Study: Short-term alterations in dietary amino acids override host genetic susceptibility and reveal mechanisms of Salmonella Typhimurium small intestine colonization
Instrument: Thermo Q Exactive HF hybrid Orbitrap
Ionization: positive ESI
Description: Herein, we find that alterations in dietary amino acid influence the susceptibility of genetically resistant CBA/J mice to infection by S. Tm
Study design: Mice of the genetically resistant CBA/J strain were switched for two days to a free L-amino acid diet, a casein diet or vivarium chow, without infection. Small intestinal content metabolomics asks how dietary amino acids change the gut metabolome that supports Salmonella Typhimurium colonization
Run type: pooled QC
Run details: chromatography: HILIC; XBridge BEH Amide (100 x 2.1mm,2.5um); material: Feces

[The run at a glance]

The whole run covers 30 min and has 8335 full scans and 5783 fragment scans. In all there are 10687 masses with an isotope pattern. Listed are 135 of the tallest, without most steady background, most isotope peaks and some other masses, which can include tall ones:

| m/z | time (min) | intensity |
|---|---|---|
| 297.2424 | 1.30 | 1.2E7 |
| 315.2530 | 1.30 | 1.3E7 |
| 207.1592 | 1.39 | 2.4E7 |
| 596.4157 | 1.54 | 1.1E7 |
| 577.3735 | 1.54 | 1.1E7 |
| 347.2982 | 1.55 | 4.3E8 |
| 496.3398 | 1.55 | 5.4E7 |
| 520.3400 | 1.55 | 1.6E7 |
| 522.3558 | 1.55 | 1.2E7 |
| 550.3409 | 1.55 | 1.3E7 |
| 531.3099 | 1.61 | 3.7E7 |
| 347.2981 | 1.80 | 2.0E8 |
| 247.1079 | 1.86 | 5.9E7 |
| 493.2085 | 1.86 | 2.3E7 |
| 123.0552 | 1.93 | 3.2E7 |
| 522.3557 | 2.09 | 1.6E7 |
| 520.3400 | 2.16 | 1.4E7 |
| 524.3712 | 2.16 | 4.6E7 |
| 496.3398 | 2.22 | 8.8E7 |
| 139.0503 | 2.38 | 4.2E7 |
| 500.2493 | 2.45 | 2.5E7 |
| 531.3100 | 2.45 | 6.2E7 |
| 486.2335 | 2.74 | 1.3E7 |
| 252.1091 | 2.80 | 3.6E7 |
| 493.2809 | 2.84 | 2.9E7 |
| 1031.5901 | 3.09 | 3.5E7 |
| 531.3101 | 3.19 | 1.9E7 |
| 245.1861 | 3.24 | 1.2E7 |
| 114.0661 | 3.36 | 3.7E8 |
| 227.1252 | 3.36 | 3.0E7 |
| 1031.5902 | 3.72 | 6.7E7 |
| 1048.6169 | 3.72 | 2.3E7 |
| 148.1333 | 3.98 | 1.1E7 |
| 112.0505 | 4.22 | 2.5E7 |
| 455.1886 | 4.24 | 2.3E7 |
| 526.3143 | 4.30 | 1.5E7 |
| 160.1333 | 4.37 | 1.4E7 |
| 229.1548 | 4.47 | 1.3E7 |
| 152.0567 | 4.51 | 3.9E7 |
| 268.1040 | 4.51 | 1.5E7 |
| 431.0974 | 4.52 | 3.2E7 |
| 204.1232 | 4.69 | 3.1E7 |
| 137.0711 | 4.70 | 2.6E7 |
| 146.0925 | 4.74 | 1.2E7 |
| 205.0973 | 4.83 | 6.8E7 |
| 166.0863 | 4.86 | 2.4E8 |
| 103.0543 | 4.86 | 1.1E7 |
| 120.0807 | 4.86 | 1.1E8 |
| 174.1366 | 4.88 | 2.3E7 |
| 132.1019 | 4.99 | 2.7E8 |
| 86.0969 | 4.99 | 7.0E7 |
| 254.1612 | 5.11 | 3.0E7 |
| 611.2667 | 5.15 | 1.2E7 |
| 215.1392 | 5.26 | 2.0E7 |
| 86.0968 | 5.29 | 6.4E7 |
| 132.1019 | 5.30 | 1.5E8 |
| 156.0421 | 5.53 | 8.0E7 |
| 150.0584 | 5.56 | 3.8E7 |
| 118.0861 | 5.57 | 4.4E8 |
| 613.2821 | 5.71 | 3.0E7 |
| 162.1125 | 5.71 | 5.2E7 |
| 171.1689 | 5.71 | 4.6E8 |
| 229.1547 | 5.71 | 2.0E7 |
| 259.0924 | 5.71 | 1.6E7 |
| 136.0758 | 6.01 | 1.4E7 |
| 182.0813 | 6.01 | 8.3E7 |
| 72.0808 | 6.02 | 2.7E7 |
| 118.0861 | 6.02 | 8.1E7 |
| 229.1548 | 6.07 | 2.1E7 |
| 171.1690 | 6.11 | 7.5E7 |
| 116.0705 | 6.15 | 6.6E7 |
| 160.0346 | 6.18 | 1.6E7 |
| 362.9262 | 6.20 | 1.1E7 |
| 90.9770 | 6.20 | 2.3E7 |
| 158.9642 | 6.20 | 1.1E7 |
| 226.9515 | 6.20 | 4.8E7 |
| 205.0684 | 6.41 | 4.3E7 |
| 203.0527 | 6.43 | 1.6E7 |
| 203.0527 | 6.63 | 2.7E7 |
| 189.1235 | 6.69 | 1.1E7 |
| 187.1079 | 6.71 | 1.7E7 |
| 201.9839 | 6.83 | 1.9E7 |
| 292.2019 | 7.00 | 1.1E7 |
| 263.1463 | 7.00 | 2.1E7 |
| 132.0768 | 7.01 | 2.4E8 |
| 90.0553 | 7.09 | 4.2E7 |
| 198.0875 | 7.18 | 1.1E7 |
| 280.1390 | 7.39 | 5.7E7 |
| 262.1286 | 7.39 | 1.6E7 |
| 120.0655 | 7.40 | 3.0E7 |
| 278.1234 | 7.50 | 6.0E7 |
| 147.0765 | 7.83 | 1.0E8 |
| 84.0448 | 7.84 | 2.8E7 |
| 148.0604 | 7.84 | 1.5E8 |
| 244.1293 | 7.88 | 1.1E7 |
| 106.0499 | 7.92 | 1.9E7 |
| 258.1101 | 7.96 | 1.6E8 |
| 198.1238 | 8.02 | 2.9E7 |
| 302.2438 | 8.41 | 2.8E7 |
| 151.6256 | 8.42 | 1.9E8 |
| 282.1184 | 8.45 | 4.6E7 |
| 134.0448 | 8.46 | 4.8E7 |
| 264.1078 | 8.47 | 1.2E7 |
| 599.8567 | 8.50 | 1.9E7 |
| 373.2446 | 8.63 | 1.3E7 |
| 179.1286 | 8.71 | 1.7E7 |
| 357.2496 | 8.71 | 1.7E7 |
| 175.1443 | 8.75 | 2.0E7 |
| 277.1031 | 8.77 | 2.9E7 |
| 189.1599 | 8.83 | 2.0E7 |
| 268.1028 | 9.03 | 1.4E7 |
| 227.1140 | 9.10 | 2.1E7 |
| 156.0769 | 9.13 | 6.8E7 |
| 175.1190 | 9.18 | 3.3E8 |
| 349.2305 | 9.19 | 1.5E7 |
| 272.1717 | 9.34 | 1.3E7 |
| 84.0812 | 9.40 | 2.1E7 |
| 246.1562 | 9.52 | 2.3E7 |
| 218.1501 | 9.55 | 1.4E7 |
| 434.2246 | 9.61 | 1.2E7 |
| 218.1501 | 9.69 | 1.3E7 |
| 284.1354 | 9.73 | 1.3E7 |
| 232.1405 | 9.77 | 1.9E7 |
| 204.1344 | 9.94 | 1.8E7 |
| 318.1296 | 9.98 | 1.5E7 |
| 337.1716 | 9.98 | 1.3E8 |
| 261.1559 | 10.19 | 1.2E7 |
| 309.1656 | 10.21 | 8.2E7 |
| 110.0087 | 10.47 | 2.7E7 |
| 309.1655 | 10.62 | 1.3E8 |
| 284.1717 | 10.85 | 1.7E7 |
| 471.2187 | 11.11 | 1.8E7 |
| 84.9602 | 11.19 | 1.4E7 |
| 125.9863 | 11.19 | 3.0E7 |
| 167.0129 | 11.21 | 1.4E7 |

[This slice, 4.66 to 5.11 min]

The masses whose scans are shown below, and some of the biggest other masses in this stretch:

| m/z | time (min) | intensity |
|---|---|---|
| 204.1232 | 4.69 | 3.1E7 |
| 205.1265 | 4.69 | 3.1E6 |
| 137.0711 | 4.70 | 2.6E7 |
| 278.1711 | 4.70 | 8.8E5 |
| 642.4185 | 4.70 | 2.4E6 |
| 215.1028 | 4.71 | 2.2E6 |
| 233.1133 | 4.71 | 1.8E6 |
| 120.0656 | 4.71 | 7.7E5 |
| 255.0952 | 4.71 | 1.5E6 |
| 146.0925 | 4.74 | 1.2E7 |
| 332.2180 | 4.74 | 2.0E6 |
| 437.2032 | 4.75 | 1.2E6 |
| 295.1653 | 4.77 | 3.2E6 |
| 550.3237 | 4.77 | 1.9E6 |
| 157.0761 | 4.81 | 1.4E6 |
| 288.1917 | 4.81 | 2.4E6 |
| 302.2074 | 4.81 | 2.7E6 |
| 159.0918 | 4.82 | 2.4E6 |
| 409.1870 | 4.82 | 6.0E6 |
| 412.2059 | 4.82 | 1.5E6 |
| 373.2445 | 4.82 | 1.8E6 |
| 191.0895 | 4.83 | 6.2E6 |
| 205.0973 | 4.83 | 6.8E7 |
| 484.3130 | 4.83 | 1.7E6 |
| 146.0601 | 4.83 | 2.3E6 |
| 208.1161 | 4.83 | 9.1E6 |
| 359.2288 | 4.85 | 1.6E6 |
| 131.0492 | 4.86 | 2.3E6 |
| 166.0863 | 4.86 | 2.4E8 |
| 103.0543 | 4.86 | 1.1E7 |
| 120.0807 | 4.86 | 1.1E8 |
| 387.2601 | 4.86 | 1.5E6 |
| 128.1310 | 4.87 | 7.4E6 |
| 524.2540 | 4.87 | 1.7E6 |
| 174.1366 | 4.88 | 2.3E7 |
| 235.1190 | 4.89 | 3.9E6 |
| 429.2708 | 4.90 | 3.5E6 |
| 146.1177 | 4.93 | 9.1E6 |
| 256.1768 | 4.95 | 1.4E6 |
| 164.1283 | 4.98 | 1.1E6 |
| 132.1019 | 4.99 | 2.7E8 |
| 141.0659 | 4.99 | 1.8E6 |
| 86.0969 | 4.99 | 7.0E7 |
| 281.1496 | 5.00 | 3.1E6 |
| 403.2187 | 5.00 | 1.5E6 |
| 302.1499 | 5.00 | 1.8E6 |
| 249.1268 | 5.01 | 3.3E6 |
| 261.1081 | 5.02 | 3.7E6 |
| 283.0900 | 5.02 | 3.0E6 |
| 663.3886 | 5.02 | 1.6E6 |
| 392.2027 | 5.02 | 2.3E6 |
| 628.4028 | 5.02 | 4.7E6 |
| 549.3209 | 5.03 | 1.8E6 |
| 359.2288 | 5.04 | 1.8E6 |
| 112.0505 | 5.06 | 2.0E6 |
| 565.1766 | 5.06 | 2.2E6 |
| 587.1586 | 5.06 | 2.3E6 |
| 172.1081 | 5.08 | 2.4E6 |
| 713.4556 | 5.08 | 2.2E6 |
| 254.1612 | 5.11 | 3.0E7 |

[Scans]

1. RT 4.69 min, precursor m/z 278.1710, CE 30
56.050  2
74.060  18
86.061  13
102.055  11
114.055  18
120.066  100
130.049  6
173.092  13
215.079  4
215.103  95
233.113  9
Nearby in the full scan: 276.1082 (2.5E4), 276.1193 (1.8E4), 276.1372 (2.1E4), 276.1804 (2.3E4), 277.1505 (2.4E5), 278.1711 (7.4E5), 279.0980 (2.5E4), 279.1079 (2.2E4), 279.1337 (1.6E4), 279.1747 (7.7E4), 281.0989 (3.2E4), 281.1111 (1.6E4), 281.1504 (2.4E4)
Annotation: Ion C11H24N3O5+, likely [M+NH4]+ of C11H20N2O5; structure open. Estimated probability 0.87. Class: Carboxylic acids and derivatives.
Assigned peaks: 74.060 C3H8NO+; 86.061 C4H8NO+ (loss of C7H16N2O4); 102.055 C4H8NO2+ (loss of C7H16N2O3); 114.055 C5H8NO2+ (loss of C6H16N2O3); 120.066 C4H10NO3+ (loss of C7H14N2O2); 130.049 C5H8NO3+ (loss of C6H16N2O2); 173.092 C7H13N2O3+ (loss of C4H11NO2); 215.103 C9H15N2O4+; 233.113 C9H17N2O5+ (loss of C2H7N)

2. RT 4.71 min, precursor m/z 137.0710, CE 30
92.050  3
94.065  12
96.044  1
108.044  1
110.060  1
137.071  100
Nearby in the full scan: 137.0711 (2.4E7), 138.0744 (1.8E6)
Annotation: Ion formula C7H9N2O+; adduct and structure open. Estimated probability 1.00.
Assigned peaks: 92.050 C6H6N+ (loss of CH3NO); 94.065 C6H8N+ (loss of HNCO); 96.044 C5H6NO+ (loss of C2H3N); 108.044 C6H6NO+ (loss of CH3N); 110.060 C6H8NO+ (loss of HCN); 137.071 precursor

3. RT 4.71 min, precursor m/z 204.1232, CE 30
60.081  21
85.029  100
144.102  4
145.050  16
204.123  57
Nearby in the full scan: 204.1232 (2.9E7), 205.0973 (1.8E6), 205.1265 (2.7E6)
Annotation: Ion formula C9H18NO4+; adduct and structure open. Estimated probability 1.00. Class: Carboxylic acids and derivatives.
Assigned peaks: 60.081 C3H10N+ (loss of C6H8O4); 85.029 C4H5O2+ (loss of C5H13NO2); 145.050 C6H9O4+ (loss of C3H9N); 204.123 precursor

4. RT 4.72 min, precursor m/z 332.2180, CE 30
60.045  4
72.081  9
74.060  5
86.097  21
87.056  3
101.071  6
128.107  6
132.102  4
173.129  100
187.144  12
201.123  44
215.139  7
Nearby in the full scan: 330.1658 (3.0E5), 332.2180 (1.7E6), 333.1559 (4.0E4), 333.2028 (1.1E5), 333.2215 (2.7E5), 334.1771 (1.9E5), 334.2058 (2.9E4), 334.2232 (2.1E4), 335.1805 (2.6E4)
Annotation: Ion C15H30N3O5+, likely [M+H]+ of C15H29N3O5; structure open. Estimated probability 0.98.
Assigned peaks: 72.081 C4H10N+; 74.060 C3H8NO+; 86.097 C5H12N+; 101.071 C4H9N2O+; 128.107 C7H14NO+; 132.102 C6H14NO2+; 173.129 C8H17N2O2+ (loss of C7H13NO3); 187.144 C9H19N2O2+ (loss of C6H11NO3); 201.123 C9H17N2O3+ (loss of C6H13NO2); 215.139 C10H19N2O3+ (loss of C5H11NO2)
Ranked candidates for C15H29N3O5 [M+H]+: Thr-Val-Leu, CC(C)CC(NC(=O)C(NC(=O)C(N)C(C)O)C(C)C)C(=O)O (20%); Thr-Val-Ile, CCC(C)C(NC(=O)C(NC(=O)C(N)C(C)O)C(C)C)C(=O)O (14%); something else (66%)

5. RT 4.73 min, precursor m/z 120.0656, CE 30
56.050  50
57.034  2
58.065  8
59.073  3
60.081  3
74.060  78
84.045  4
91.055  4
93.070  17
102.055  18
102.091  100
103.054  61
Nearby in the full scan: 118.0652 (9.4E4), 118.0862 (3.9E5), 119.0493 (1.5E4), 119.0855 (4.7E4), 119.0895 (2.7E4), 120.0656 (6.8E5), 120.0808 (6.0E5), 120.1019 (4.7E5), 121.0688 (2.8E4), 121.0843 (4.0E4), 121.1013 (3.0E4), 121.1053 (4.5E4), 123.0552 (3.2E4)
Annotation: Appears at about the same time as scan 1, which has this ion among its fragments, so it may be a piece formed before the scan. Going by this scan only: Ion formula C4H10NO3+; adduct and structure open. The spectrum may be mixed.

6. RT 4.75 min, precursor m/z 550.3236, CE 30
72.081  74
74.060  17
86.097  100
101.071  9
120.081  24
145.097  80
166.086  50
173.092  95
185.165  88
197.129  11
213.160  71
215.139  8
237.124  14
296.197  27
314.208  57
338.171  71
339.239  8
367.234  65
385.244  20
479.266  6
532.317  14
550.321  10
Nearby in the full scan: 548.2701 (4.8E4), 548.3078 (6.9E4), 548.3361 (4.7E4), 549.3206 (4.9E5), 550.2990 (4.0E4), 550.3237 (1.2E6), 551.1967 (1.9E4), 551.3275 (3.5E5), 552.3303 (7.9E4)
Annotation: Ion C27H44N5O7+, likely [M+H]+ of C27H43N5O7; structure open. Estimated probability 0.72.
Assigned peaks: 72.081 C4H10N+; 74.060 C3H8NO+; 86.097 C5H12N+; 101.071 C4H9N2O+; 120.081 C8H10N+; 145.097 C6H13N2O2+; 166.086 C9H12NO2+; 173.092 C7H13N2O3+; 185.165 C10H21N2O+; 197.129 C10H17N2O2+; 213.160 C11H21N2O2+; 215.139 C10H19N2O3+; 237.124 C12H17N2O3+; 296.197 C15H26N3O3+; 314.208 C15H28N3O4+; 338.171 C16H24N3O5+; 367.234 C18H31N4O4+ (loss of C9H13NO3); 385.244 C18H33N4O5+ (loss of C9H11NO2); 479.266 C27H35N4O4+; 550.321 precursor

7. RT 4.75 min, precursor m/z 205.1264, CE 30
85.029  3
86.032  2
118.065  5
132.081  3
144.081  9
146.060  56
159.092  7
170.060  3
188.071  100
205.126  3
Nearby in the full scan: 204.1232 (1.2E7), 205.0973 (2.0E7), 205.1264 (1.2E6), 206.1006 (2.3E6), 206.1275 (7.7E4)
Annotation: Ion formula C9H18NO4+; adduct and structure open. The selected precursor is its M+1 isotope peak. The spectrum may be mixed.

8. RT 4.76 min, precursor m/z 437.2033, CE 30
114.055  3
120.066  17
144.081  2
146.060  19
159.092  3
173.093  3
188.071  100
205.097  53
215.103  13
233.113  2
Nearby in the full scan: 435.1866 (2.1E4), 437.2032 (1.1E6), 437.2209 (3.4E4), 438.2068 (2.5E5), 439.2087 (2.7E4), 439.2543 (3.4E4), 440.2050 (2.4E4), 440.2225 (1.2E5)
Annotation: Tentative formulas, best first: C20H29N4O7+ 0.73. The first would be C20H28N4O7 as [M+H]+. Assuming C20H29N4O7+: assigned ions: 215.103 C9H15N2O4+, 205.097 C11H13N2O2+, 188.071 C11H10NO2+, 146.060 C9H8NO+, 120.066 C4H10NO3+.

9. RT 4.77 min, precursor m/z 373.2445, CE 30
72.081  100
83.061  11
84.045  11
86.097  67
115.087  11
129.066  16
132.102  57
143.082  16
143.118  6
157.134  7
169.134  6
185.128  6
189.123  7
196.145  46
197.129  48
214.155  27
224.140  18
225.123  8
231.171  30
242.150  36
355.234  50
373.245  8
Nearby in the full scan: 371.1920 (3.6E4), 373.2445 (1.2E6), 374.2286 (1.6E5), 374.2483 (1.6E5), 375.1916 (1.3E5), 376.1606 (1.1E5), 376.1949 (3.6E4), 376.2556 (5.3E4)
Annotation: Ion C17H33N4O5+, likely [M+H]+ of C17H32N4O5; structure open. Estimated probability 0.96.
Assigned peaks: 72.081 C4H10N+; 83.061 C4H7N2+; 84.045 C4H6NO+; 86.097 C5H12N+; 115.087 C5H11N2O+; 129.066 C5H9N2O2+; 132.102 C6H14NO2+; 143.082 C6H11N2O2+; 143.118 C7H15N2O+; 157.134 C8H17N2O+; 169.134 C9H17N2O+; 185.128 C9H17N2O2+ (loss of C8H16N2O3); 189.123 C8H17N2O3+ (loss of C9H16N2O2); 196.145 C10H18N3O+ (loss of C7H15NO4); 197.129 C10H17N2O2+ (loss of C7H16N2O3); 214.155 C10H20N3O2+ (loss of C7H13NO3); 224.140 C11H18N3O2+ (loss of C6H15NO3); 225.123 C11H17N2O3+ (loss of C6H16N2O2); 231.171 C11H23N2O3+ (loss of C6H10N2O2); 242.150 C11H20N3O3+ (loss of C6H13NO2); 355.234 C17H31N4O4+ (loss of H2O); 373.245 precursor
Ranked candidates for C17H32N4O5 [M+H]+: Gln-Ile-Leu, CCC(C)C(NC(=O)C(N)CCC(N)=O)C(=O)NC(CC(C)C)C(=O)O (8%); Gln-Leu-Ile, CCC(C)C(NC(=O)C(CC(C)C)NC(=O)C(N)CCC(N)=O)C(=O)O (5%); Gln-Leu-Leu, CC(C)CC(NC(=O)C(CC(C)C)NC(=O)C(N)CCC(N)=O)C(=O)O (5%); something else (82%)

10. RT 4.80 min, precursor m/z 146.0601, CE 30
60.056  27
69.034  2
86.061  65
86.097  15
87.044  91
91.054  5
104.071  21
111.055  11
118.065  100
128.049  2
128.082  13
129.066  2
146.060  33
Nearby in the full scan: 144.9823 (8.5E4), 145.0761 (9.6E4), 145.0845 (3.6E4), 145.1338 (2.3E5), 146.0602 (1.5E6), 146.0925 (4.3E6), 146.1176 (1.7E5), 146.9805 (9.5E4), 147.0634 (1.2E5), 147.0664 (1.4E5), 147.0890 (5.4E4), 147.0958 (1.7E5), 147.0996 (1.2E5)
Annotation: Ion formula C9H8NO+; adduct and structure open. This scan alone may not settle the call. The spectrum may be mixed.

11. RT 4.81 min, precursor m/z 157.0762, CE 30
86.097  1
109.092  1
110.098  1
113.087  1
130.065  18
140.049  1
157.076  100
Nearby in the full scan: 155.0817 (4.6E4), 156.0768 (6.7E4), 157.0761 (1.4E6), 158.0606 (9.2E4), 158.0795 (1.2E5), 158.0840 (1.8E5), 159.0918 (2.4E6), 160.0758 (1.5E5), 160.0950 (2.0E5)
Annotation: Ion C10H9N2+, likely [M+H]+ of C10H8N2; structure open. Estimated probability 0.80.
Assigned peaks: 130.065 C9H8N+ (loss of HCN); 140.049 C10H6N+ (loss of NH3); 157.076 precursor

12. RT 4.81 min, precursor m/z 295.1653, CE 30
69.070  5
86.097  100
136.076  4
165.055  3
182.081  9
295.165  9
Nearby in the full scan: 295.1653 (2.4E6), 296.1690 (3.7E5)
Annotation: [M+H]+ of C15H22N2O4; a weak lead is H-Leu-Tyr-OH, CC(C)CC(N)C(=O)NC(Cc1ccc(O)cc1)C(=O)O or something close to it. Estimated probability 0.65.
Assigned peaks: 69.070 C5H9+; 86.097 C5H12N+; 182.081 C9H12NO3+ (loss of C6H11NO); 295.165 precursor

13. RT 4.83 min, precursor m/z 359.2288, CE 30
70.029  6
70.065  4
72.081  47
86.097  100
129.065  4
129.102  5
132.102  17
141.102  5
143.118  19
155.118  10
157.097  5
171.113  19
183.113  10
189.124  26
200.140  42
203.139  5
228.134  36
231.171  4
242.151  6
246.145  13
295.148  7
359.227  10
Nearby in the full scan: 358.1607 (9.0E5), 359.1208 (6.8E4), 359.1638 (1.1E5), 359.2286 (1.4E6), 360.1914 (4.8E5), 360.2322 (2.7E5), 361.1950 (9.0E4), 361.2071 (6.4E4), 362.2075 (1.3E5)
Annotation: Ion C16H31N4O5+, likely [M+H]+ of C16H30N4O5; structure open. Estimated probability 0.95.
Assigned peaks: 70.029 C3H4NO+; 70.065 C4H8N+; 72.081 C4H10N+; 86.097 C5H12N+; 129.065 C5H9N2O2+; 129.102 C6H13N2O+; 132.102 C6H14NO2+; 141.102 C7H13N2O+; 143.118 C7H15N2O+; 155.118 C8H15N2O+; 157.097 C7H13N2O2+; 171.113 C8H15N2O2+ (loss of C8H16N2O3); 183.113 C9H15N2O2+ (loss of C7H16N2O3); 189.124 C8H17N2O3+ (loss of C8H14N2O2); 200.140 C9H18N3O2+ (loss of C7H13NO3); 203.139 C9H19N2O3+ (loss of C7H12N2O2); 228.134 C10H18N3O3+ (loss of C6H13NO2); 242.151 C11H20N3O3+ (loss of C5H11NO2); 246.145 C10H20N3O4+ (loss of C6H11NO); 359.227 precursor
Ranked candidates for C16H30N4O5 [M+H]+: Asn-Ile-Ile, CCC(C)C(NC(=O)C(NC(=O)C(N)CC(N)=O)C(C)CC)C(=O)O (10%); Asn-Ile-Leu, CCC(C)C(NC(=O)C(N)CC(N)=O)C(=O)NC(CC(C)C)C(=O)O (4%); Asn-Leu-Ile, CCC(C)C(NC(=O)C(CC(C)C)NC(=O)C(N)CC(N)=O)C(=O)O (4%); something else (82%)

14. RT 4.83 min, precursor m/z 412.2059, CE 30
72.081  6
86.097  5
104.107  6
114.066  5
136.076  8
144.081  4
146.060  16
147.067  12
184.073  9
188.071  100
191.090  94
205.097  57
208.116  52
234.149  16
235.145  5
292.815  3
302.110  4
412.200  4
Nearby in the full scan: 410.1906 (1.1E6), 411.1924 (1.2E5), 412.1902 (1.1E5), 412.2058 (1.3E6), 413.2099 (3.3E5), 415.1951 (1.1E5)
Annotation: Fragments with one fitting formula: 147.067 C7H7N4+, 136.076 C8H10NO+, 114.066 C4H8N3O+, 104.107 C5H14NO+, 72.081 C4H10N+.

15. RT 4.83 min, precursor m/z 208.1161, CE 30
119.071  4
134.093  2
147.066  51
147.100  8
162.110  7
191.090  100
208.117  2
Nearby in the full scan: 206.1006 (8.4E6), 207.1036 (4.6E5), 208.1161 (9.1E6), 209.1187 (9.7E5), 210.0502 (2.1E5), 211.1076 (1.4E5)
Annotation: Neutral losses: NH3 to 191.090.

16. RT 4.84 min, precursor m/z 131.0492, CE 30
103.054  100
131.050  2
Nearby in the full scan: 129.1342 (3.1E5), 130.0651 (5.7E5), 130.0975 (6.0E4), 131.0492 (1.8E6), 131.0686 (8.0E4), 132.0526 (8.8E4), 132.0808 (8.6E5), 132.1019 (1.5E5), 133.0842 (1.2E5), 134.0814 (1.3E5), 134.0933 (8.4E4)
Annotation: Ion formula C9H7O+; adduct and structure open. This scan alone may not settle the call. Estimated probability 0.97.
Assigned peaks: 103.054 C8H7+ (loss of CO); 131.050 precursor
Ranked candidates for C9H8O2 [M+H-H2O]+: Cinnamic acid, O=C(O)C=Cc1ccccc1 (25%); something else (75%)

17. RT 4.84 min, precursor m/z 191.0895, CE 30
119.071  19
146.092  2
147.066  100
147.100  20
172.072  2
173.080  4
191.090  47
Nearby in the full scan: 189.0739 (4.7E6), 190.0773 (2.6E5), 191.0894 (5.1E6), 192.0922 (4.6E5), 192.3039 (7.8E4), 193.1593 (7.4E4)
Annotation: Likely siloxane background ion. Estimated probability 0.95.

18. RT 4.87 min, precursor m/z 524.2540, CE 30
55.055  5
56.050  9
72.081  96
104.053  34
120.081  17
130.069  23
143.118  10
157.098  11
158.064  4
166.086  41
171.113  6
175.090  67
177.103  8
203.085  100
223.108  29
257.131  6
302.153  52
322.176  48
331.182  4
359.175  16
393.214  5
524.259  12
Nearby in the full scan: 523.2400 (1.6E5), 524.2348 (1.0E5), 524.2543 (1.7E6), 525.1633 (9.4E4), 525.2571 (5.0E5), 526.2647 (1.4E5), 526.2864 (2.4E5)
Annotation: Fragments with one fitting formula: 171.113 C8H15N2O2+, 166.086 C9H12NO2+, 157.098 C7H13N2O2+, 143.118 C7H15N2O+, 120.081 C8H10N+, 72.081 C4H10N+, 56.050 C3H6N+, 55.055 C4H7+. Often a marker: 120.081 (phenylalanine immonium); isomers are possible. Tentative formulas, best first: C24H38N5O6S+ 0.50.

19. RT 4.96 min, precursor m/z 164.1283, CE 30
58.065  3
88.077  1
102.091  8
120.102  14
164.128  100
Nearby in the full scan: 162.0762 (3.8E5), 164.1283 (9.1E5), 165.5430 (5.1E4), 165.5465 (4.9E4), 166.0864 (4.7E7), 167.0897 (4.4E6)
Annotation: Likely tris(2-hydroxyethyl)-methylazanium, C[N+](CCO)(CCO)CCO (C7H18NO3, [M]+). Estimated probability 0.75.
Assigned peaks: 58.065 C3H8N+ (loss of C4H10O3); 88.077 C4H10NO+ (loss of C3H8O2); 102.091 C5H12NO+ (loss of C2H6O2); 120.102 C5H14NO2+ (loss of C2H4O); 164.128 precursor
Ranked candidates for C7H18NO3 [M]+: tris(2-hydroxyethyl)-methylazanium, C[N+](CCO)(CCO)CCO (75%); something else (25%)

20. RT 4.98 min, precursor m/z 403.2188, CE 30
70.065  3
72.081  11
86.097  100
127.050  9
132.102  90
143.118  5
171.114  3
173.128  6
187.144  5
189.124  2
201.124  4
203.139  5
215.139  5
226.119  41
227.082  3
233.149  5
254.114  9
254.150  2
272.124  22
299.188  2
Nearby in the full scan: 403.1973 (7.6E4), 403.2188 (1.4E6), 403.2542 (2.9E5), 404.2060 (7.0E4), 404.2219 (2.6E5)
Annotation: Ion C17H31N4O7+, likely [M+H]+ of C17H30N4O7; structure open. Estimated probability 0.99.
Assigned peaks: 72.081 C4H10N+; 86.097 C5H12N+; 127.050 C5H7N2O2+; 132.102 C6H14NO2+; 143.118 C7H15N2O+; 173.128 C8H17N2O2+; 187.144 C9H19N2O2+; 203.139 C9H19N2O3+; 215.139 C10H19N2O3+ (loss of C7H12N2O4); 226.119 C10H16N3O3+ (loss of C7H15NO4); 233.149 C10H21N2O4+ (loss of C7H10N2O3); 254.114 C11H16N3O4+ (loss of C6H15NO3); 272.124 C11H18N3O5+ (loss of C6H13NO2)

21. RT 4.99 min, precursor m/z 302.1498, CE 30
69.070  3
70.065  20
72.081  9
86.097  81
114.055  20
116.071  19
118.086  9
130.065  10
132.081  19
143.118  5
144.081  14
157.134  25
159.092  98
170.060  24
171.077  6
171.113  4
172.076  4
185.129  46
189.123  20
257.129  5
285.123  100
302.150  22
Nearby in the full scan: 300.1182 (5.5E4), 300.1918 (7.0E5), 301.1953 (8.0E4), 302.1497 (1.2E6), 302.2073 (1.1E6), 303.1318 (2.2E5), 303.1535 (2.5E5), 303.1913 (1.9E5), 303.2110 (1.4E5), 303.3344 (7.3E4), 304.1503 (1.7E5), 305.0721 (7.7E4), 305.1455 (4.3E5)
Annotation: [M+H]+ of C16H19N3O3; probably trp-pro, NC(Cc1c[nH]c2ccccc12)C(=O)N1CCCC1C(=O)O or a near isomer. Estimated probability 0.78.
Assigned peaks: 70.065 C4H8N+; 72.081 C4H10N+; 86.097 C5H12N+; 114.055 C5H8NO2+ (loss of C11H12N2O); 116.071 C5H10NO2+ (loss of C11H10N2O); 118.086 C5H12NO2+ (loss of C11H8N2O); 130.065 C9H8N+ (loss of C7H12N2O3); 132.081 C9H10N+ (loss of C7H10N2O3); 143.118 C7H15N2O+ (loss of C9H5NO2); 144.081 C10H10N+ (loss of C6H10N2O3); 159.092 C10H11N2+ (loss of C6H9NO3); 170.060 C11H8NO+ (loss of C5H12N2O2); 171.077 C7H11N2O3+ (loss of C9H9N); 172.076 C11H10NO+ (loss of C5H10N2O2); 257.129 C15H17N2O2+ (loss of CH3NO); 285.123 C16H17N2O3+ (loss of NH3); 302.150 precursor

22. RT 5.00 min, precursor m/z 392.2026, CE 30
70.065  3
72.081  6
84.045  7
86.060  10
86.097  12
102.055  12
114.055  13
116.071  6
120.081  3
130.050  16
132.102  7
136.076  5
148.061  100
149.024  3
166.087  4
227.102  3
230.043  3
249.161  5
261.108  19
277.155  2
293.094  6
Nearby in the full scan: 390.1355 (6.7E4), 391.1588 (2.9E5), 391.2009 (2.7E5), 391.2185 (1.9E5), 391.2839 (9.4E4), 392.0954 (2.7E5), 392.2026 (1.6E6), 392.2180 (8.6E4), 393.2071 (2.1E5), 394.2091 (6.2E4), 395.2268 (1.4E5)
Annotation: Tentative formulas, best first: C16H30N3O8+ 0.66. Assuming C16H30N3O8+: assigned product ions: 261.108 C10H17N2O6+, 249.161 C14H21N2O2+, 166.087 C9H12NO2+, 148.061 C5H10NO4+, 136.076 C8H10NO+, 132.102 C6H14NO2+, 130.050 C5H8NO3+, 116.071 C5H10NO2+, 114.055 C5H8NO2+, 102.055 C4H8NO2+, 86.097 C5H12N+, 86.060 C4H8NO+, 84.045 C4H6NO+, 72.081 C4H10N+.

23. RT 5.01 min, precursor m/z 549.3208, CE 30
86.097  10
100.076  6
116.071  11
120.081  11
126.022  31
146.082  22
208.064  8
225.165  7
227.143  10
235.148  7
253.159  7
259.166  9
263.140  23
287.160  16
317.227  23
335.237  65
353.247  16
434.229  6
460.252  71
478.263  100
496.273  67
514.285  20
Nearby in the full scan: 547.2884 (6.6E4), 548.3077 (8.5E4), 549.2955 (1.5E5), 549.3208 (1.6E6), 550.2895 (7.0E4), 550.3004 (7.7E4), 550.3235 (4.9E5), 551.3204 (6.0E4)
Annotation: [M+NH4]+ of C26H45NO8S; a weak lead is CC(CCC(=O)NCCS(=O)(=O)O)C1CCC2C3C(O)CC4C(O)C(O)CCC4(C)C3CC(O)C12C or something close to it. Estimated probability 0.50.
Assigned peaks: 86.097 C5H12N+; 100.076 C5H10NO+; 116.071 C5H10NO2+; 120.081 C8H10N+; 126.022 C2H8NO3S+; 146.082 C6H12NO3+; 208.064 C7H14NO4S+; 225.165 C17H21+; 227.143 C16H19O+; 259.166 C12H23N2O4+; 263.140 C14H19N2O3+; 287.160 C13H23N2O5+; 460.252 C26H38NO4S+; 478.263 C26H40NO5S+; 496.273 C26H42NO6S+ (loss of 2 H2O + NH3)
Ranked candidates for C26H45NO8S [M+NH4]+: CC(CCC(=O)NCCS(=O)(=O)O)C1CCC2C3C(O)CC4C(O)C(O)CCC4(C)C3CC(O)C12C (10%); CC(CCC(=O)NCCS(=O)(=O)O)C1CCC2(O)C3C(O)CC4CC(O)CC(O)C4(C)C3CCC12C (5%); CC(CCC(=O)NCCS(=O)(=O)O)C1CCC2C3C(O)C(O)C4CC(O)CCC4(C)C3CC(O)C12C (in silico) (3%); something else (82%)

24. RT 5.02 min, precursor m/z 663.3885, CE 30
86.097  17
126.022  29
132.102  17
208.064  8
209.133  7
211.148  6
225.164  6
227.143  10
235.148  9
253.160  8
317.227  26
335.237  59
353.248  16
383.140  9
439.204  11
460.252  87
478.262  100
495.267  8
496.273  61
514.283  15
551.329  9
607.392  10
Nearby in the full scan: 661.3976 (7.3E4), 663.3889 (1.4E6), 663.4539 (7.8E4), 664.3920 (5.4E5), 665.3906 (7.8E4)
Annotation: Fragments with one fitting formula: 132.102 C6H14NO2+, 86.097 C5H12N+. Often a marker: 86.097 (leucine or isoleucine immonium); isomers are possible.

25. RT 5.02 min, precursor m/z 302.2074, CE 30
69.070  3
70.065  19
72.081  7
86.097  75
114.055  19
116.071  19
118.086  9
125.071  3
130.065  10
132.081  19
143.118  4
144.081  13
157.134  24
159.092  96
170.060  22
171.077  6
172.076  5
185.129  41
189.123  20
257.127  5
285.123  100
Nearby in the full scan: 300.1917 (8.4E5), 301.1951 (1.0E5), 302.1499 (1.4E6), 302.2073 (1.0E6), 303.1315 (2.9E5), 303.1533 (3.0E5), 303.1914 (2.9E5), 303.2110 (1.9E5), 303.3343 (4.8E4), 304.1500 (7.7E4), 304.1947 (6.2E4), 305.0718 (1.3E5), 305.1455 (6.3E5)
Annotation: Ion C14H28N3O4+, likely [M+H]+ of C14H27N3O4; structure open. Estimated probability 0.87. The spectrum may be mixed.
Assigned peaks: 70.065 C4H8N+; 72.081 C4H10N+; 86.097 C5H12N+; 114.055 C5H8NO2+ (loss of C9H20N2O2); 116.071 C5H10NO2+ (loss of C9H18N2O2); 118.086 C5H12NO2+ (loss of C9H16N2O2); 130.065 C9H8N+; 132.081 C9H10N+; 143.118 C7H15N2O+ (loss of C7H13NO3); 144.081 C10H10N+; 157.134 C8H17N2O+ (loss of C6H11NO3); 159.092 C10H11N2+; 171.077 C7H11N2O3+ (loss of C7H17NO); 185.129 C9H17N2O2+ (loss of C5H11NO2); 189.123 C8H17N2O3+ (loss of C6H11NO)

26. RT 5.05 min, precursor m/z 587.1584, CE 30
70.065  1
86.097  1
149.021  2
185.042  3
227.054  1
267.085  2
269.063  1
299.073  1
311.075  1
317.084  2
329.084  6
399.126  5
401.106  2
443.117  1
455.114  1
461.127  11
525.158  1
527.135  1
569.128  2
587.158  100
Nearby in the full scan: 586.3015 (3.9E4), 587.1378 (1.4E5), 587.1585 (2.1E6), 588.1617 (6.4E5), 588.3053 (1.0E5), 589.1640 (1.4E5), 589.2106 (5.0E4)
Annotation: [M+Na]+ of C23H32O16; a weak lead is Cc1occc(=O)c1OC1OC(COC(=O)CC(C)(O)CC(=O)O)C(O)C(O)C1OC1OCC(O)(CO)C1O or something close to it. Estimated probability 0.67.
Assigned peaks: 149.021 C6H6NaO3+; 185.042 C6H10NaO5+; 267.085 C11H16NaO6+; 269.063 C10H14NaO7+; 317.084 C11H18NaO9+; 329.084 C12H18NaO9+; 399.126 C16H24NaO10+ (loss of C7H8O6); 401.106 C15H22NaO11+ (loss of C8H10O5); 443.117 C17H24NaO12+ (loss of C6H8O4); 461.127 C17H26NaO13+ (loss of C6H6O3); 525.158 C22H30NaO13+ (loss of CH2O3); 587.158 precursor

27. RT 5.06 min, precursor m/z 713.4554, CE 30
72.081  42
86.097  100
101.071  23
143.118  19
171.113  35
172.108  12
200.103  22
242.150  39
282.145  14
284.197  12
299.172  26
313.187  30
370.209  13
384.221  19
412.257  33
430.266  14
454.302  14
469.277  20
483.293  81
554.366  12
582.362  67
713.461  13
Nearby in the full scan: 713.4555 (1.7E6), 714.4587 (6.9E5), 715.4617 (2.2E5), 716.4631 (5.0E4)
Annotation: Best ion formula, uncertain: C33H61N8O9+. Estimated probability 0.53.
Assigned peaks: 72.081 C4H10N+; 86.097 C5H12N+; 101.071 C4H9N2O+; 143.118 C7H15N2O+; 171.113 C8H15N2O2+; 172.108 C7H14N3O2+; 200.103 C8H14N3O3+; 242.150 C11H20N3O3+; 282.145 C13H20N3O4+; 284.197 C14H26N3O3+; 299.172 C13H23N4O4+; 370.209 C16H28N5O5+; 384.221 C12H30N7O7+; 412.257 C21H36N2O6+•; 430.266 C19H36N5O6+; 469.277 C21H37N6O6+; 483.293 C22H39N6O6+; 554.366 C26H48N7O6+ (loss of C7H13NO3); 582.362 C27H48N7O7+ (loss of C6H13NO2); 713.461 precursor

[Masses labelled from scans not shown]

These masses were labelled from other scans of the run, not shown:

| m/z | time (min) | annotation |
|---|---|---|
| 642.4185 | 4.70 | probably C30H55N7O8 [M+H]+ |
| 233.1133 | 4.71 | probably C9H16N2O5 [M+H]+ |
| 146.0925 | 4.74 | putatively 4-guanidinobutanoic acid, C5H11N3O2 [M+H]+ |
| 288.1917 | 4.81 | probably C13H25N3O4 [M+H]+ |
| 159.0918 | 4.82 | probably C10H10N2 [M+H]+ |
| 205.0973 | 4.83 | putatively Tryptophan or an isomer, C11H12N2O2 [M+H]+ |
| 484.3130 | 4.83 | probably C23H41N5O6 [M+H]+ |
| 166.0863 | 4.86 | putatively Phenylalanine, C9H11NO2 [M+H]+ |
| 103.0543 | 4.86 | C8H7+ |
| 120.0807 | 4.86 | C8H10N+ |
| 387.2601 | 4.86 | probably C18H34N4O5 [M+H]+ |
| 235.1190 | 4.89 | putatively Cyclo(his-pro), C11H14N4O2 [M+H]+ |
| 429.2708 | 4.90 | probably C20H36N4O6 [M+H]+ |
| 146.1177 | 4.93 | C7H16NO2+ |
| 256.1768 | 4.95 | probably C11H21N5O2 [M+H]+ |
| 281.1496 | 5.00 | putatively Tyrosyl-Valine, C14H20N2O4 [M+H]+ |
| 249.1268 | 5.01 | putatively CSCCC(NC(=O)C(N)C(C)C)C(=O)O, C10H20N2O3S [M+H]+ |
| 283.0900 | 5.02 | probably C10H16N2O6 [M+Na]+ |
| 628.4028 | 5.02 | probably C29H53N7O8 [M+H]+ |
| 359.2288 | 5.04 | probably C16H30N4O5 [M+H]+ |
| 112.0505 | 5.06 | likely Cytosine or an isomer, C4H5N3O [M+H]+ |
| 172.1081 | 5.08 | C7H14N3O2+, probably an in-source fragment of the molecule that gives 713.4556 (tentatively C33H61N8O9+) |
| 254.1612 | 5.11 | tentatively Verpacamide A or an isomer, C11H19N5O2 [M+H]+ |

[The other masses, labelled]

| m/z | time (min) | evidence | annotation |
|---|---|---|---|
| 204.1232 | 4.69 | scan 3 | C9H18NO4+ |
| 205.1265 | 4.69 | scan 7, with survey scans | probably an isotope peak of 204.1232 |
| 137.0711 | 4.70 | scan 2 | C7H9N2O+ |
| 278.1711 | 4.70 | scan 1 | probably C11H20N2O5 [M+NH4]+ |
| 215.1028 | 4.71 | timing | probably [M+H-H2O]+ of the molecule that gives 233.1133 (C9H16N2O5) |
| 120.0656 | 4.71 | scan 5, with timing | C4H10NO3+, probably an in-source fragment of the molecule that gives 278.1711 (C11H20N2O5) |
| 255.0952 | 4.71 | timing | probably [M+Na]+ of the molecule that gives 233.1133 (C9H16N2O5) |
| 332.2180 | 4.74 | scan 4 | probably C15H29N3O5 [M+H]+ |
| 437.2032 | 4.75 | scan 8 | no label |
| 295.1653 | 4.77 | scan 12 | tentatively H-Leu-Tyr-OH or an isomer, C15H22N2O4 [M+H]+ |
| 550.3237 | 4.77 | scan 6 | probably C27H43N5O7 [M+H]+ |
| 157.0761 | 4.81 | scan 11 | probably C10H8N2 [M+H]+ |
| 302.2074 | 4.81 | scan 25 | probably C14H27N3O4 [M+H]+ (the spectrum may be mixed) |
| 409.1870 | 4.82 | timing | probably [2M+H]+ of the molecule that gives 205.0973 (putatively Tryptophan or an isomer) |
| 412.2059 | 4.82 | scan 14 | no label |
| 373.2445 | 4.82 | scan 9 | probably C17H32N4O5 [M+H]+ |
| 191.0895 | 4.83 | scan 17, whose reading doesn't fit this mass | no label |
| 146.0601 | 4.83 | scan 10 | probably C9H8NO+ (the spectrum may be mixed) |
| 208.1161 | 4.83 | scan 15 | no label |
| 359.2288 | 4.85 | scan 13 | probably C16H30N4O5 [M+H]+ |
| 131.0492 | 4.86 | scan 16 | probably C9H7O+ |
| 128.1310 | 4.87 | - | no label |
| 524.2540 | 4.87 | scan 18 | no label |
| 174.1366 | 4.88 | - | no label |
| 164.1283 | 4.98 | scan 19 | likely tris(2-hydroxyethyl)-methylazanium, C7H18NO3 [M]+, usually a lab contaminant |
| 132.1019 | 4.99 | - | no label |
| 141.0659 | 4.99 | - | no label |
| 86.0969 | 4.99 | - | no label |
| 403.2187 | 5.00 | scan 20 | probably C17H30N4O7 [M+H]+ |
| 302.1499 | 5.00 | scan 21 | likely trp-pro or an isomer, C16H19N3O3 [M+H]+ |
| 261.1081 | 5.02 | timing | probably [M+H]+ of the molecule that gives 283.0900 (C10H16N2O6) |
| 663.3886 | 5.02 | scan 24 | no label |
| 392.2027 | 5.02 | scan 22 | no label |
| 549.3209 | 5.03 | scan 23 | tentatively CC(CCC(=O)NCCS(=O)(=O)O)C1CCC2C3C(O)CC4C(O)C(O)CCC4(C)C3CC(O)C12C or an isomer, C26H45NO8S [M+NH4]+ |
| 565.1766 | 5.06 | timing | probably [M+H]+ of the molecule that gives 587.1586 (C23H32O16) |
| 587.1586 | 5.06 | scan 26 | tentatively Cc1occc(=O)c1OC1OC(COC(=O)CC(C)(O)CC(=O)O)C(O)C(O)C1OC1OCC(O)(CO)C1O or an isomer, C23H32O16 [M+Na]+ |
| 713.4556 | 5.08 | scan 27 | tentatively C33H61N8O9+ |

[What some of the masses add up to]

- At 4.70 min, 2 masses probably come from one molecule, C11H20N2O5: 278.1711 [M+NH4]+ and 120.0656 fragment.
- At 4.71 min, 3 masses probably come from one molecule, C9H16N2O5: 233.1133 [M+H]+, 255.0952 [M+Na]+ and 215.1028 [M+H-H2O]+.
- At 4.83 min, 2 masses probably come from one molecule, putatively Tryptophan or an isomer (C11H12N2O2): 205.0973 [M+H]+ and 409.1870 [2M+H]+.
- At 5.02 min, 2 masses probably come from one molecule, C10H16N2O6: 283.0900 [M+Na]+ and 261.1081 [M+H]+.
- At 5.06 min, 2 masses probably come from one molecule, tentatively Cc1occc(=O)c1OC1OC(COC(=O)CC(C)(O)CC(=O)O)C(O)C(O)C1OC1OCC(O)(CO)C1O or an isomer (C23H32O16): 587.1586 [M+Na]+ and 565.1766 [M+H]+.